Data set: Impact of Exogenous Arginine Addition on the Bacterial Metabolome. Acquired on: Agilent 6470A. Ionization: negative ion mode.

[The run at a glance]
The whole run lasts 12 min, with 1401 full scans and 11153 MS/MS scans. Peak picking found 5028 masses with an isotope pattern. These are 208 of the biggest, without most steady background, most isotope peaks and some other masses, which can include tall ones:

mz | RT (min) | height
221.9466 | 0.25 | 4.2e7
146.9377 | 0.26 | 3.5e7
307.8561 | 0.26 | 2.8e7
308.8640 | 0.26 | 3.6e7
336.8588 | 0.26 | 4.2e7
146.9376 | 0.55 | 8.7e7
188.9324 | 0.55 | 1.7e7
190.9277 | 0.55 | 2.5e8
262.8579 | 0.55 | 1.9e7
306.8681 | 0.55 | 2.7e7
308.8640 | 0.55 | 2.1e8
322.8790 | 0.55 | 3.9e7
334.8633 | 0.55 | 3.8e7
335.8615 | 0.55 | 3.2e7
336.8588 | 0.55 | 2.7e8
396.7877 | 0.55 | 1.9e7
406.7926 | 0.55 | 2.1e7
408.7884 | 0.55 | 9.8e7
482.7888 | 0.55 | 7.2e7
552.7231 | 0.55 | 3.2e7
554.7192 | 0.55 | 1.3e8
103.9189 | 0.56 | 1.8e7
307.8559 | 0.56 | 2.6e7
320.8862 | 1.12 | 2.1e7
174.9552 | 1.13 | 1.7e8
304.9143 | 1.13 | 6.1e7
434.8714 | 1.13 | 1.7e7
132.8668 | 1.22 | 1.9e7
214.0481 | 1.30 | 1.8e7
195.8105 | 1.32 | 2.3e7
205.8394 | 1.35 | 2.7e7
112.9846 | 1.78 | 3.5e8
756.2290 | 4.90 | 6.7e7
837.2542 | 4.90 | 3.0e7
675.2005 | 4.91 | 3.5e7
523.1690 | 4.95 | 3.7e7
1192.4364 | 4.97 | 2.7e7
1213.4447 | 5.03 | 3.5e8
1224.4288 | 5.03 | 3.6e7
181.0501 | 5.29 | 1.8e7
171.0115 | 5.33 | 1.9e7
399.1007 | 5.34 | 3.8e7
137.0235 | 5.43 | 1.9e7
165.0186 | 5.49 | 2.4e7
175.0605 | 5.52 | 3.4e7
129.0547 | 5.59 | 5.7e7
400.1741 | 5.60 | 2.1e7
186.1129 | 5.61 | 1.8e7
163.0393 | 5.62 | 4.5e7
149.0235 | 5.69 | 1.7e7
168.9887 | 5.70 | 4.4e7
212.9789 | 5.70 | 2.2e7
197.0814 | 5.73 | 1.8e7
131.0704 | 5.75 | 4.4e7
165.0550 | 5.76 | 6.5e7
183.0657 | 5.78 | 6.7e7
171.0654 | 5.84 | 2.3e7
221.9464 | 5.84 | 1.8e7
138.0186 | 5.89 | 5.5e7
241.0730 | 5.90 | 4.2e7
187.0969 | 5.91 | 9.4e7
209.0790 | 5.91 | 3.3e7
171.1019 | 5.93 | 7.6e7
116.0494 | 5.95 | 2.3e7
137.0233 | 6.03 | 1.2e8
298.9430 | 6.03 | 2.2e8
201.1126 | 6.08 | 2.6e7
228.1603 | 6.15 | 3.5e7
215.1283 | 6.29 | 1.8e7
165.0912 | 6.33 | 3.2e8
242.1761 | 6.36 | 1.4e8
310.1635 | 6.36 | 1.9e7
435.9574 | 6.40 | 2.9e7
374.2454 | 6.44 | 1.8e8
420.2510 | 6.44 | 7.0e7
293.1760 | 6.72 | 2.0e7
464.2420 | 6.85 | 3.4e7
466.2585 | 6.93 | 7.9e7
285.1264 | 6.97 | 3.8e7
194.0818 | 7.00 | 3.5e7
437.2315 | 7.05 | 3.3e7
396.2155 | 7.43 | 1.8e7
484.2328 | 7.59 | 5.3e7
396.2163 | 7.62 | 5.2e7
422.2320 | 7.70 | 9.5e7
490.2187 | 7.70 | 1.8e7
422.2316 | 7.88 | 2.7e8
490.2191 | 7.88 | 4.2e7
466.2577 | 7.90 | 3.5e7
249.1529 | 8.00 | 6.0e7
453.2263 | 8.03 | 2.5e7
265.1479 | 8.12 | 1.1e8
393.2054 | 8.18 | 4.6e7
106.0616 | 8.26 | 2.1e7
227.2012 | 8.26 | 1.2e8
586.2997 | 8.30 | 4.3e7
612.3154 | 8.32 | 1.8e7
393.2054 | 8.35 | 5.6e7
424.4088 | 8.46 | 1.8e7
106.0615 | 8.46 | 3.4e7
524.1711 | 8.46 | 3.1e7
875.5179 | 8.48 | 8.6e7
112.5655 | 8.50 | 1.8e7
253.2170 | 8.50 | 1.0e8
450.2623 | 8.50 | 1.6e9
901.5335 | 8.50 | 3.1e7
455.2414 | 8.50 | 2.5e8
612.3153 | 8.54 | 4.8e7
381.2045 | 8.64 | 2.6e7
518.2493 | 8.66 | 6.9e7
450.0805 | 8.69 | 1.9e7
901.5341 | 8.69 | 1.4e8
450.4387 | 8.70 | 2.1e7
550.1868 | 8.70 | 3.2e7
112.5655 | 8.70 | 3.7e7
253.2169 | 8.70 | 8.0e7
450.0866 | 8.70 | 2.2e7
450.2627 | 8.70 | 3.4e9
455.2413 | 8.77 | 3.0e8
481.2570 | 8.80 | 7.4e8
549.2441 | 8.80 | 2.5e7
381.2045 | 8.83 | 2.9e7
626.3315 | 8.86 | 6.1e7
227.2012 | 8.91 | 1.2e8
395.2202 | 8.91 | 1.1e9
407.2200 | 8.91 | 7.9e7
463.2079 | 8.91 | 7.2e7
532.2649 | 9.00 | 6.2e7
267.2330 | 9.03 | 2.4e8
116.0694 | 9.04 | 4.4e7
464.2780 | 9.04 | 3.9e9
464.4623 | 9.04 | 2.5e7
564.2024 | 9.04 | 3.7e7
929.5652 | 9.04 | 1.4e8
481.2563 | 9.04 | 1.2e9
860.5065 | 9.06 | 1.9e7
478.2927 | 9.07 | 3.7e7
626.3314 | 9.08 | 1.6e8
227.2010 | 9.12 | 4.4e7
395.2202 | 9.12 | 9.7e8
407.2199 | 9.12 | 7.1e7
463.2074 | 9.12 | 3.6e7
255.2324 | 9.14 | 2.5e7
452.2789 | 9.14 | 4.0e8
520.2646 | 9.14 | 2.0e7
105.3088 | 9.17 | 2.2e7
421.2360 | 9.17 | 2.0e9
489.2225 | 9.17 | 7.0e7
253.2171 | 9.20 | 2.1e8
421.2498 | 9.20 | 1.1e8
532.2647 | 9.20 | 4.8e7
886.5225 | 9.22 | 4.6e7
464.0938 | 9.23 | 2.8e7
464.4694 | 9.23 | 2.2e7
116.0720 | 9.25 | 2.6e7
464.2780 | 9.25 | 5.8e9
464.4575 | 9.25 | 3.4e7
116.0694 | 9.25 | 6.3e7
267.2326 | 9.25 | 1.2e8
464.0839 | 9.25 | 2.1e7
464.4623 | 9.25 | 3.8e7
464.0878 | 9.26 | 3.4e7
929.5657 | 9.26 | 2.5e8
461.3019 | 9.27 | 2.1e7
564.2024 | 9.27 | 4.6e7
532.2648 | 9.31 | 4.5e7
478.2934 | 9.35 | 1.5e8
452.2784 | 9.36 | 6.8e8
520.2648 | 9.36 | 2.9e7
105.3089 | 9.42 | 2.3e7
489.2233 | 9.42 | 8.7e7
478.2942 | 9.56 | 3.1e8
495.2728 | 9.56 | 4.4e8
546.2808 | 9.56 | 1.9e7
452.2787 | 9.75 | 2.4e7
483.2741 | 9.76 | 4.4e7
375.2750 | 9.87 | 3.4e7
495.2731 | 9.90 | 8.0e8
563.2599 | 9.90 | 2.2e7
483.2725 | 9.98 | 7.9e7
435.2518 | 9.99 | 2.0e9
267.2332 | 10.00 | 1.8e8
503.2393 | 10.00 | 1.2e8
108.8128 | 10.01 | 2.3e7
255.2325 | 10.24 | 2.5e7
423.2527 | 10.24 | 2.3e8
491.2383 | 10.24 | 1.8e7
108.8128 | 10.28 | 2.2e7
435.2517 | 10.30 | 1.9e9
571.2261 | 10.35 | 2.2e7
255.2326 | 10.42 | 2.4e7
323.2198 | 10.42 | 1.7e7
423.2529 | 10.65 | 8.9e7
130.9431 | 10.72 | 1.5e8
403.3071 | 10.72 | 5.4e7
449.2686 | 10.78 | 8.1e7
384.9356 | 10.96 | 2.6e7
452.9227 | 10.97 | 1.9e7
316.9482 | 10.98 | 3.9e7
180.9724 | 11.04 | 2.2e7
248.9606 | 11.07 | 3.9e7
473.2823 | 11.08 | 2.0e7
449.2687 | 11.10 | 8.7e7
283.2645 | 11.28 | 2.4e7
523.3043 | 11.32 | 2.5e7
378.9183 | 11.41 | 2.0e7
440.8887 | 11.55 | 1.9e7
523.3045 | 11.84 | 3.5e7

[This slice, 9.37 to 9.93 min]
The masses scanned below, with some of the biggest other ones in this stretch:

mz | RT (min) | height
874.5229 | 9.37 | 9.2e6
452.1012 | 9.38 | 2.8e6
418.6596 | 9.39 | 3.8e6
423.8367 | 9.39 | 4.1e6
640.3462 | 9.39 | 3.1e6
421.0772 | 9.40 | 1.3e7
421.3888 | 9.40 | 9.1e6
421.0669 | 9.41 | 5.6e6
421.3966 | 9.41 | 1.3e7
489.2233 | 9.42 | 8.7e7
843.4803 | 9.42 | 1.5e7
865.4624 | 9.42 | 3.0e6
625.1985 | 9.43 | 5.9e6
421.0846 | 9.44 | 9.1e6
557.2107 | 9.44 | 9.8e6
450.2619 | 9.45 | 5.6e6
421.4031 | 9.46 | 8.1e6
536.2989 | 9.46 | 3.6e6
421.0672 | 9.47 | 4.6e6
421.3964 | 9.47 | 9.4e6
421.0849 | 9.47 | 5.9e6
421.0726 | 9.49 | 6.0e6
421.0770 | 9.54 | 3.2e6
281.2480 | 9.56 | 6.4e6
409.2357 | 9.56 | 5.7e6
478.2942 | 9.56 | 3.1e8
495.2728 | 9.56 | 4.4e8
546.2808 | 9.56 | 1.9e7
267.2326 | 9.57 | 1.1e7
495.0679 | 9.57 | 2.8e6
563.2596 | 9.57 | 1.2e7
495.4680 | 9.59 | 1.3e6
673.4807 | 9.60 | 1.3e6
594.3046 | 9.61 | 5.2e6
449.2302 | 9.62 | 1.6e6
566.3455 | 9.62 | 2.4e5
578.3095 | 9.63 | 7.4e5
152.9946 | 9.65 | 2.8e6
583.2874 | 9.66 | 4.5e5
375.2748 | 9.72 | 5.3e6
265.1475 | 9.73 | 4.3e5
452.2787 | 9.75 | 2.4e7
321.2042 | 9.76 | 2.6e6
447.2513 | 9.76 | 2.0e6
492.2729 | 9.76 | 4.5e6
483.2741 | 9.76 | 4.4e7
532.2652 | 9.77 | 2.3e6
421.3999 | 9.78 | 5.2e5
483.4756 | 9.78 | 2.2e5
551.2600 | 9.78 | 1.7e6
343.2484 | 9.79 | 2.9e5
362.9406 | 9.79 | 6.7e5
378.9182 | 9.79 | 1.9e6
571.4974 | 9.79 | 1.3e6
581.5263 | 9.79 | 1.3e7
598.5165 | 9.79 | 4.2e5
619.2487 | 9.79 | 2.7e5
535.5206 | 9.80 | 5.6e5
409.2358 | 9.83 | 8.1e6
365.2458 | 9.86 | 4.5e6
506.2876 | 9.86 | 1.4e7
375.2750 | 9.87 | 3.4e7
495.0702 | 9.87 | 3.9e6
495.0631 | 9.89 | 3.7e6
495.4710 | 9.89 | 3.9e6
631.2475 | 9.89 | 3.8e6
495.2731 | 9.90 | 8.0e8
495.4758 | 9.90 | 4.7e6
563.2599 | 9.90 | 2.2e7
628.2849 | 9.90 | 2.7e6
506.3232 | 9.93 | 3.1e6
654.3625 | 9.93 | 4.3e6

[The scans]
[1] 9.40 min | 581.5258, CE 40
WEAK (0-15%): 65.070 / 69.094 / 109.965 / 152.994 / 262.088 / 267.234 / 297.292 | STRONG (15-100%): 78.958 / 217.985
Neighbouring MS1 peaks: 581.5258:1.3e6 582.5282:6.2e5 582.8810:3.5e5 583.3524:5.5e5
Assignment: Best ion formula, uncertain: C35H69N2O4-. A better scan would help confirm this. Much of the strong signal is not assigned to this ion.

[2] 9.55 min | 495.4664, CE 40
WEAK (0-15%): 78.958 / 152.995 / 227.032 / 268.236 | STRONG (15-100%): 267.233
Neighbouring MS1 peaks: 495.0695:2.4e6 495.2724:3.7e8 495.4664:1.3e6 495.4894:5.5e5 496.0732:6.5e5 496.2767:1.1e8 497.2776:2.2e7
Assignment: Formula candidates: C29H59N4O2- 0.10. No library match. The spectrum may be mixed.

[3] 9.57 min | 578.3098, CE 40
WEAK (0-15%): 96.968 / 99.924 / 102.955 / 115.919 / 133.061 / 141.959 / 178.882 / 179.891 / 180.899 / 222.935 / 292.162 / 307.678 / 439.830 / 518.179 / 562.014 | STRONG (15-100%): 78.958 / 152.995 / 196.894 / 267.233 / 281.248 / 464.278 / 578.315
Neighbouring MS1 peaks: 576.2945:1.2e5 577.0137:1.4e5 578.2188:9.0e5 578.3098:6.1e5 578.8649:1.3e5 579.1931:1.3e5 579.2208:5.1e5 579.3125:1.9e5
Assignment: [M-H]- of PS 21:1, C27H50NO10P. Confidence 0.91.
Peak assignments: m/z 78.958 O3P-; m/z 96.968 H2O4P-; m/z 152.995 C3H6O5P-; m/z 267.233 C17H31O2-; m/z 281.248 C18H33O2-; m/z 464.278 C22H43NO7P- (loss of C5H6O3); m/z 578.315 precursor

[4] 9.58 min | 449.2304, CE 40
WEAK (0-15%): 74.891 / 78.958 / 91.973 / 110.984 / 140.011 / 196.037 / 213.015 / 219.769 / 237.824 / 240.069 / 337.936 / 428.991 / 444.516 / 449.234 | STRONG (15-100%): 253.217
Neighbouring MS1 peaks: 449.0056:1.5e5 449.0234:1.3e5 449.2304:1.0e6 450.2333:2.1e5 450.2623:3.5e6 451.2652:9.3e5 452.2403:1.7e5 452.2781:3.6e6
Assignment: Ion formula C21H38O8P-; adduct and structure open. Confidence 0.96. Class: Glycerophospholipids.
Peak assignments: m/z 78.958 O3P-; m/z 110.984 CH4O4P-; m/z 253.217 C16H29O2- (loss of C5H9O6P); m/z 449.234 precursor

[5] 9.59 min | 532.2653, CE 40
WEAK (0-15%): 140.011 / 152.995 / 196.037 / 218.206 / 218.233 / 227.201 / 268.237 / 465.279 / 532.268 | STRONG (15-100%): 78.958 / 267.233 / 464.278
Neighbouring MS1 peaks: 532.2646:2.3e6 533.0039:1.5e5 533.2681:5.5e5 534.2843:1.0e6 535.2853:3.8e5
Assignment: Ion formula C25H43NO9P-; adduct and structure open. Another ion of the same compound would help confirm this. Confidence 0.90.
Peak assignments: m/z 78.958 O3P-; m/z 140.011 C2H7NO4P-; m/z 196.037 C5H11NO5P-; m/z 267.233 C17H31O2-; m/z 532.268 precursor

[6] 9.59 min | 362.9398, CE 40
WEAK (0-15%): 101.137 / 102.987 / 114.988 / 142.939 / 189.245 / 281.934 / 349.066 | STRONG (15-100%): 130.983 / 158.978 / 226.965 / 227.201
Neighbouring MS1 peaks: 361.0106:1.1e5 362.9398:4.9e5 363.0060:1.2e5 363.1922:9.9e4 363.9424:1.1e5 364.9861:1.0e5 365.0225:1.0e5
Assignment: Likely inorganic or metal-containing ion. Confidence 0.80.

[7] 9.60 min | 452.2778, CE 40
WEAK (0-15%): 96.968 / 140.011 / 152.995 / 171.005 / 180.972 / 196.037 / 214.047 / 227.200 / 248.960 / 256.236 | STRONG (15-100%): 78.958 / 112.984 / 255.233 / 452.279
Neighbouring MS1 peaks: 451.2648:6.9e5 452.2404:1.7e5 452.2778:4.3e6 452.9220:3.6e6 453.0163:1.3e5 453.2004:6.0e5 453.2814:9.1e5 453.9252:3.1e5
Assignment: Level 3: LPE 16:0 | C21H44NO7P | [M-H]-. Branching and the place of the chain on the backbone are not determined.
Peak assignments: m/z 78.958 O3P-; m/z 96.968 H2O4P-; m/z 152.995 C3H6O5P-; m/z 171.005 C3H8O6P-; m/z 196.037 C5H11NO5P-; m/z 227.200 C14H27O2-; m/z 255.233 C16H31O2- (loss of C5H12NO5P); m/z 452.279 precursor

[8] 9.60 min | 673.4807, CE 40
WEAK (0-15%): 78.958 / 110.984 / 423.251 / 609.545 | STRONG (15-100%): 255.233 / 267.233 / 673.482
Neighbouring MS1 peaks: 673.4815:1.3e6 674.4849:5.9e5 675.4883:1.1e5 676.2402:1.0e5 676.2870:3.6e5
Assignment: Ion C37H70O8P-, likely [M-H]- of C37H71O8P; structure open. Confidence 0.99. Class: Glycerophospholipids.
Candidates for C37H71O8P [M-H]-, with the chance of each: 16% CCCCCCCC=CCCCCCCCC(=O)OC(COC(=O)CCCCCCCCCCCCCCC)COP(=O)(O)OC; 84% other
Peak assignments: m/z 78.958 O3P-; m/z 110.984 CH4O4P-; m/z 255.233 C16H31O2-; m/z 267.233 C17H31O2-; m/z 423.251 C20H40O7P-; m/z 673.482 precursor

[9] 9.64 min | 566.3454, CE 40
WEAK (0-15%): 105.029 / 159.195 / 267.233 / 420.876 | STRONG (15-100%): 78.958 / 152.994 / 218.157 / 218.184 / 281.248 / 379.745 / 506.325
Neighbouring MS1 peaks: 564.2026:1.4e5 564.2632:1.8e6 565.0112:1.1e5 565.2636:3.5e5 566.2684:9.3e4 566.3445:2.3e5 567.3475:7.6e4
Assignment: Fragments are those of a lysophosphatidylcholine. Mass fits LPC 18:1, C26H52NO7P, as [M+HCOO]-. The chain is known only by its carbons and double bonds.
Peak assignments: m/z 78.958 O3P-; m/z 152.994 C3H6O5P-; m/z 267.233 C17H31O2-; m/z 281.248 C18H33O2-; m/z 506.325 C25H49NO7P- (loss of C2H4O2)

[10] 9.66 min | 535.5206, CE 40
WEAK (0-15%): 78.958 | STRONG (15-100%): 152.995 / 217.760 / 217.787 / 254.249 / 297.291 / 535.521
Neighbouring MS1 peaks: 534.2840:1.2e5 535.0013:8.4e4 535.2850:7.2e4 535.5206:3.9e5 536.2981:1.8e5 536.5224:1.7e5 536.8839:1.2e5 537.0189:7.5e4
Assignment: This mass peaks at the same time as that of scan 1, and together they fit one molecule, C34H68N2O2, as [M+HCOO]- there and [M-H]- here. So this ion is probably C34H67N2O2-.
Candidates for C34H68N2O2 [M-H]-, with the chance of each: 31% N-[2-(hexadecanoylamino)ethyl]hexadecanamide, CCCCCCCCCCCCCCCC(=O)NCCNC(=O)CCCCCCCCCCCCCCC; 69% other
Peak assignments: m/z 254.249 C16H32NO-; m/z 297.291 C18H37N2O-; m/z 535.521 precursor

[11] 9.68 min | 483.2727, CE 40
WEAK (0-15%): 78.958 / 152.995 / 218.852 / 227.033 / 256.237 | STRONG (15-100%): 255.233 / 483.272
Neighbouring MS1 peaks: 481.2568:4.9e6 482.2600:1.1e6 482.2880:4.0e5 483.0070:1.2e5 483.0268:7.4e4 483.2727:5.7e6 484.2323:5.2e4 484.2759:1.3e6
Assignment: lysophosphatidylglycerol; LPG 16:0; C22H45O9P; [M-H]-.
Peak assignments: m/z 78.958 O3P-; m/z 152.995 C3H6O5P-; m/z 255.233 C16H31O2-; m/z 483.272 precursor

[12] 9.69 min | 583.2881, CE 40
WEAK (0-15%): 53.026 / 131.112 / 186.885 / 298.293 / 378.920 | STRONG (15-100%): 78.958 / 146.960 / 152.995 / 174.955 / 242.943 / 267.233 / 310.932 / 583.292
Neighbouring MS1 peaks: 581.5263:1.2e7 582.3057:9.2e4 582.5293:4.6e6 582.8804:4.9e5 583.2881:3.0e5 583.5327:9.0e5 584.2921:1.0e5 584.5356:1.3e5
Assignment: Ion formula C26H48O12P-; adduct and structure open. Another ion of the same compound would help confirm this. Much of the strong signal is not assigned to this ion. The spectrum may be mixed.

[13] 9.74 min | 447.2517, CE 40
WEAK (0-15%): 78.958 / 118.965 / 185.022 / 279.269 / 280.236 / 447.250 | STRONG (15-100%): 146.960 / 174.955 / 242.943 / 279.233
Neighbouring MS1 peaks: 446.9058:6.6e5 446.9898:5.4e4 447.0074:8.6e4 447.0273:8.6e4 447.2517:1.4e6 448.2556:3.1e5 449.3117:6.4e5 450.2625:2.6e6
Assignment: Ion C22H40O7P-, likely [M-H]- of C22H41O7P; structure open. Confidence 0.79.
Candidates for C22H41O7P [M-H]-, with the chance of each: 45% CCCCCC=CCC=CCCCCCCCC(=O)OCC(O)COP(=O)(O)OC; 6% CCCCCC=CCC=CCCCCCCCC(=O)OC(CO)COP(=O)(O)OC (in silico); 49% other
Peak assignments: m/z 279.233 C18H31O2- (loss of C4H9O5P); m/z 447.250 precursor

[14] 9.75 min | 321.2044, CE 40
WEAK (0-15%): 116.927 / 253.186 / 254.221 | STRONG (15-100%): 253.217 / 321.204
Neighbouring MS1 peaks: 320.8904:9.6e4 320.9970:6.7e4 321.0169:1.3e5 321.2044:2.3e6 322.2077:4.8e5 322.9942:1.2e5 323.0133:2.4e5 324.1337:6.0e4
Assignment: Best ion formula, uncertain: C19H29O4-. Confidence 0.72.

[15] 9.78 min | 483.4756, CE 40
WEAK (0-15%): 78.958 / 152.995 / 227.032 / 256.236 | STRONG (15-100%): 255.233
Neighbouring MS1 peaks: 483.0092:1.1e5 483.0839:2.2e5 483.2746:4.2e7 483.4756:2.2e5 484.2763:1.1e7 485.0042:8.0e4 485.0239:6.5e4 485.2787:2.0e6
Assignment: Formula candidates: C31H63O3- 0.61. The first would be C31H64O3 as [M-H]-. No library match. The spectrum may be mixed.

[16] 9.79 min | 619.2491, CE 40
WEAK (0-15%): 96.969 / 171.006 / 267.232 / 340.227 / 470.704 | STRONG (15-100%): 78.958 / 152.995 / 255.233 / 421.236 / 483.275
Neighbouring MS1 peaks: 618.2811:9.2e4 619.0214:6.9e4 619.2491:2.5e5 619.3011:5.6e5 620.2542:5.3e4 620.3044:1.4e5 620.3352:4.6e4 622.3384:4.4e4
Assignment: Formula candidates: C28H44O13P- 0.48. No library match. The spectrum may be mixed.

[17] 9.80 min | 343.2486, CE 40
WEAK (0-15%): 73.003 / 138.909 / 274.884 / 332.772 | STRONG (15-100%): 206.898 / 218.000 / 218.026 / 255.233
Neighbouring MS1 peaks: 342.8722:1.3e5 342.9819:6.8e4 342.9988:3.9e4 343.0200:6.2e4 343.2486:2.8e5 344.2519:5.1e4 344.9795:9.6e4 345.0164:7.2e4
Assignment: Best ion formula, uncertain: C19H35O5-. Much of the strong signal is not assigned to this ion. The spectrum may be mixed.

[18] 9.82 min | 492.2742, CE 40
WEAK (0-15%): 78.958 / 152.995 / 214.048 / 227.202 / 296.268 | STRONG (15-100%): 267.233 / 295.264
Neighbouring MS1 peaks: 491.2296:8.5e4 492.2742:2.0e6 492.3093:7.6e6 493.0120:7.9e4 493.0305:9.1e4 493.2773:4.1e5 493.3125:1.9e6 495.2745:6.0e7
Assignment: Best ion formula, uncertain: C23H43NO8P-. Confidence 0.64. The spectrum may be mixed.
Candidates for C23H44NO8P [M-H]-, with the chance of each: 7% CCCCCCC=CCCCCCCCC(=O)NCCOP(=O)(O)OCC(O)COC(C)=O; 3% CCCCC=CCCCCCCCC(=O)NCCOP(=O)(O)OCC(O)COC(=O)CCC; 3% CCCCCCCCC=CCCCCCCCC(=O)OCCOP(=O)(O)OCC(N)C(=O)O; 87% other
Peak assignments: m/z 78.958 O3P-; m/z 267.233 C17H31O2-; m/z 295.264 C19H35O2- (loss of C4H8NO6P)

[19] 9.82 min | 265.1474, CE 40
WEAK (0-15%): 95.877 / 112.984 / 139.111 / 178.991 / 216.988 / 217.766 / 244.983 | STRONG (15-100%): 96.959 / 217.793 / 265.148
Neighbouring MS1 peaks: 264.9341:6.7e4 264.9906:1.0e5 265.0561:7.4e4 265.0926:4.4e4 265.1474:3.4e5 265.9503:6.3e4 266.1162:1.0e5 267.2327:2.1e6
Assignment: Likely Dodecyl sulfate, CCCCCCCCCCCCOS(=O)(=O)O or a close isomer (C12H26O4S, [M-H]-). Confidence 0.83. Class: Organic sulfuric acids and derivatives. A better scan would help confirm this.
Peak assignments: m/z 96.959 HO4S- (loss of C12H24); m/z 139.111 C9H15O-; m/z 265.148 precursor

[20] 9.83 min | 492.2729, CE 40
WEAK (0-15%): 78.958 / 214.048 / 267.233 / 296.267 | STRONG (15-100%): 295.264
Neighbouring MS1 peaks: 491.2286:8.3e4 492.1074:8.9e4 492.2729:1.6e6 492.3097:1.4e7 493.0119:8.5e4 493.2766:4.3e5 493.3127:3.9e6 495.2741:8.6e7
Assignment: Best ion formula, uncertain: C23H43NO8P-. Confidence 0.64. The spectrum may be mixed.
Candidates for C23H44NO8P [M-H]-, with the chance of each: 7% CCCCCCC=CCCCCCCCC(=O)NCCOP(=O)(O)OCC(O)COC(C)=O; 3% CCCCC=CCCCCCCCC(=O)NCCOP(=O)(O)OCC(O)COC(=O)CCC; 3% CCCCCCCCC=CCCCCCCCC(=O)OCCOP(=O)(O)OCC(N)C(=O)O; 87% other
Peak assignments: m/z 78.958 O3P-; m/z 267.233 C17H31O2-; m/z 295.264 C19H35O2- (loss of C4H8NO6P)

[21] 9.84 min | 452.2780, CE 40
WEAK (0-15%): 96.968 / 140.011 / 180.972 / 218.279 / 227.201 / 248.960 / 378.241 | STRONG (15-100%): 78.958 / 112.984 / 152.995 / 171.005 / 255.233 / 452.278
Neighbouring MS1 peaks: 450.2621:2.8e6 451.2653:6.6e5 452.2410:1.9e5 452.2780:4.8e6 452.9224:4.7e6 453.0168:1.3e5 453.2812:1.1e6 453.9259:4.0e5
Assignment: Likely GPNAE 16:0, CCCCCCCCCCCCCCCC(=O)NCCOP(=O)(O)OCC(O)CO or a close isomer (C21H44NO7P, [M-H]-). Confidence 0.76. Class: Glycerophospholipids. The spectrum may be mixed.
Peak assignments: m/z 78.958 O3P-; m/z 96.968 H2O4P-; m/z 152.995 C3H6O5P-; m/z 171.005 C3H8O6P-; m/z 255.233 C16H31O2- (loss of C5H12NO5P); m/z 452.278 precursor

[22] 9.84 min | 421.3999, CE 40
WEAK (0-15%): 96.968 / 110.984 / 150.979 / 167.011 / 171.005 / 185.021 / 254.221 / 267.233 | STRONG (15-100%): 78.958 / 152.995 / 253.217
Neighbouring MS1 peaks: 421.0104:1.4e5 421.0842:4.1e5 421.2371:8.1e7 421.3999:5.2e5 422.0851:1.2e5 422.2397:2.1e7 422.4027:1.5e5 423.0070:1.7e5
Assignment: Best ion formula, uncertain: C28H53O2-. A better scan would help confirm this. Much of the strong signal is not assigned to this ion. The spectrum may be mixed.

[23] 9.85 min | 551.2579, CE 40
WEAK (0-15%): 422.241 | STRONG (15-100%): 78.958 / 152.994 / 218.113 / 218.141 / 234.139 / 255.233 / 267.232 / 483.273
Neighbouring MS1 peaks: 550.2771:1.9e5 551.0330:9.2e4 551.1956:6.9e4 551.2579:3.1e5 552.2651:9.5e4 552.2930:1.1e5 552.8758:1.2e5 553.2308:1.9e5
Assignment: Comes out with scan 11, and together they fit one molecule, C22H45O9P, as [M-H]- there and [M-H+HCOONa]- here. So this ion is probably C23H45NaO11P-.
Peak assignments: m/z 78.958 O3P-; m/z 255.233 C16H31O2-

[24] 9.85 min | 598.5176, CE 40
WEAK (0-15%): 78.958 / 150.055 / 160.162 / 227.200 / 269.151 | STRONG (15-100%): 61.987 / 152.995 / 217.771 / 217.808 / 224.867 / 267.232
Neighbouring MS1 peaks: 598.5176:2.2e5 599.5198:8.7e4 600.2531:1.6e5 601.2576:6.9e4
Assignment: Appears at about the same time as scan 10, and together they fit one molecule, C34H68N2O2, as [M-H]- there and [M+NO3]- here. From this scan alone: Likely inorganic or metal-containing ion. A better scan would help confirm this. Confidence 0.78.

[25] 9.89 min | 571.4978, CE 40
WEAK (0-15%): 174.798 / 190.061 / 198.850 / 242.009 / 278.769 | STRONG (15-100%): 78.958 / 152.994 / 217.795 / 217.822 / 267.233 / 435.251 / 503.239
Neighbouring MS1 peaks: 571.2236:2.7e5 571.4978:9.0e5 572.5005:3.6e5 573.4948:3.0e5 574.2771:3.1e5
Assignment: This mass peaks at the same time as that of scan 10, and the two masses fit one molecule, C34H68N2O2, as [M-H]- there and [M+Cl]- here. The ion is then C34H68ClN2O2-.

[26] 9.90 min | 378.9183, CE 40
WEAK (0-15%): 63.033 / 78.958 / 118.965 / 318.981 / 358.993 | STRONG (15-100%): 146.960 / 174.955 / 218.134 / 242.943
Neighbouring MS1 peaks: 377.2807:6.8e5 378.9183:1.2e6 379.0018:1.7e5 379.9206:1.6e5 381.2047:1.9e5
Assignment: Likely inorganic or metal-containing ion. Confidence 0.80.

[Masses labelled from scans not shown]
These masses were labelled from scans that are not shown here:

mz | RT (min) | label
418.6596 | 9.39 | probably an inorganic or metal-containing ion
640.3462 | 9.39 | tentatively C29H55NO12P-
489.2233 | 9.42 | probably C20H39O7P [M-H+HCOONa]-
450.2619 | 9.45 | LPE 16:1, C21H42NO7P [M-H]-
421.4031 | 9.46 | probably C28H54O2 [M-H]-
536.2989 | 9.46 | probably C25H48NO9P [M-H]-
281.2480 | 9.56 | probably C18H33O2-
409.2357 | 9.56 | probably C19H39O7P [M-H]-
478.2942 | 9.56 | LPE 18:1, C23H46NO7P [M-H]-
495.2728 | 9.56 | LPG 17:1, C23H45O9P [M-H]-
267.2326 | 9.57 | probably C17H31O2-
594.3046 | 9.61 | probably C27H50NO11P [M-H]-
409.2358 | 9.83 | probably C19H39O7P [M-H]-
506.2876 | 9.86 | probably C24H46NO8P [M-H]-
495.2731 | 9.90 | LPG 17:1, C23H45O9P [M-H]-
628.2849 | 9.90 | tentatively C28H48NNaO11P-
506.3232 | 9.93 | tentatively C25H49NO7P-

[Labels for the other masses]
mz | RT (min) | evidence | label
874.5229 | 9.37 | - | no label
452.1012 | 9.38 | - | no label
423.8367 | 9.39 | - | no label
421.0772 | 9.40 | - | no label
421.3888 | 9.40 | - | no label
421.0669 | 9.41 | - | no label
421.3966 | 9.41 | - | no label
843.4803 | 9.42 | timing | probably [2M-H]- of the molecule that gives 489.2233 (C20H39O7P)
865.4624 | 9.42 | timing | probably [2M+Na-2H]- of the molecule that gives 489.2233 (C20H39O7P)
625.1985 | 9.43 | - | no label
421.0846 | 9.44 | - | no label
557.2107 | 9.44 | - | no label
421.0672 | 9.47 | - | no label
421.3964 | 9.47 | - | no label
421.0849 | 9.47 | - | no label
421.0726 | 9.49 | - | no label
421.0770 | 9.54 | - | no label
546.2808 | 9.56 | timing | probably [M-H+HCOONa]- of the molecule that gives 478.2942 (LPE 18:1)
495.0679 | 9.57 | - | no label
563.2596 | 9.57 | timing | probably [M-H+HCOONa]- of the molecule that gives 495.2728 (LPG 17:1)
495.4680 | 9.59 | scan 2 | no label
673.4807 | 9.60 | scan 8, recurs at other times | probably C37H71O8P [M-H]- (perhaps background, or a peak's tail)
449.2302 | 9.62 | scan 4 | C21H38O8P-
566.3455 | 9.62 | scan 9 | LPC 18:1, C26H52NO7P [M+HCOO]-
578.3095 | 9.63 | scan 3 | PS 21:1, C27H50NO10P [M-H]-
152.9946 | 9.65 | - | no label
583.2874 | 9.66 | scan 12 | probably C26H48O12P- (the spectrum may be mixed)
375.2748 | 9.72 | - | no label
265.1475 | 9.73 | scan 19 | likely Dodecyl sulfate or an isomer, C12H26O4S [M-H]-, usually a lab contaminant
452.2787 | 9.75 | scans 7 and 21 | LPE 16:0, C21H44NO7P [M-H]-
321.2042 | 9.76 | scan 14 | tentatively C19H29O4-
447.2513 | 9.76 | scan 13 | probably C22H41O7P [M-H]-
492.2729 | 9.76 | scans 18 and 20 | tentatively C23H43NO8P- (the spectrum may be mixed)
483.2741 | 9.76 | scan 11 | LPG 16:0, C22H45O9P [M-H]-
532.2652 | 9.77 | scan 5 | probably C25H43NO9P-
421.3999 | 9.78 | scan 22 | tentatively C28H53O2- (the spectrum may be mixed)
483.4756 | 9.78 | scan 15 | no label
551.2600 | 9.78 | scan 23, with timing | probably [M-H+HCOONa]- of the molecule that gives 483.2741 (LPG 16:0)
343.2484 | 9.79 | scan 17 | tentatively C19H35O5- (the spectrum may be mixed)
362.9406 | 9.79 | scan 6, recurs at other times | probably an inorganic or metal-containing ion (perhaps background, or a peak's tail)
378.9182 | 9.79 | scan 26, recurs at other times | probably an inorganic or metal-containing ion (perhaps background, or a peak's tail)
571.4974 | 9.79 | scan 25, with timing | probably [M+Cl]- of the molecule that gives 535.5206 (C34H68N2O2)
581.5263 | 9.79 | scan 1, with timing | probably [M+HCOO]- of the molecule that gives 535.5206 (C34H68N2O2)
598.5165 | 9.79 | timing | probably [M+NO3]- of the molecule that gives 535.5206 (C34H68N2O2)
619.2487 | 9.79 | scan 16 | no label
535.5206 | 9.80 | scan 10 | probably C34H68N2O2 [M-H]-
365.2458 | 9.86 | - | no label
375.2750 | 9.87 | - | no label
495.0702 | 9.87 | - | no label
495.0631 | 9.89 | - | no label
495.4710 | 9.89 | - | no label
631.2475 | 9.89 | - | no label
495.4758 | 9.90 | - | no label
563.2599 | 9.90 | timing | probably [M-H+HCOONa]- of the molecule that gives 495.2731 (LPG 17:1)
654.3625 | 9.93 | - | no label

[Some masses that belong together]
- At 9.42 min, 3 masses probably come from one molecule, C20H39O7P: 489.2233 [M-H+HCOONa]-, 843.4803 [2M-H]- and 865.4624 [2M+Na-2H]-.
- At 9.56 min, 2 masses probably come from one molecule, LPG 17:1 (C23H45O9P): 495.2728 [M-H]- and 563.2596 [M-H+HCOONa]-.
- At 9.56 min, 2 masses probably come from one molecule, LPE 18:1 (C23H46NO7P): 478.2942 [M-H]- and 546.2808 [M-H+HCOONa]-.
- At 9.76 min, 2 masses probably come from one molecule, LPG 16:0 (C22H45O9P): 483.2741 [M-H]- and 551.2600 [M-H+HCOONa]-.
- At 9.80 min, 4 masses probably come from one molecule, C34H68N2O2: 535.5206 [M-H]-, 581.5263 [M+HCOO]-, 571.4974 [M+Cl]- and 598.5165 [M+NO3]-.
- At 9.90 min, 2 masses probably come from one molecule, LPG 17:1 (C23H45O9P): 495.2731 [M-H]- and 563.2599 [M-H+HCOONa]-.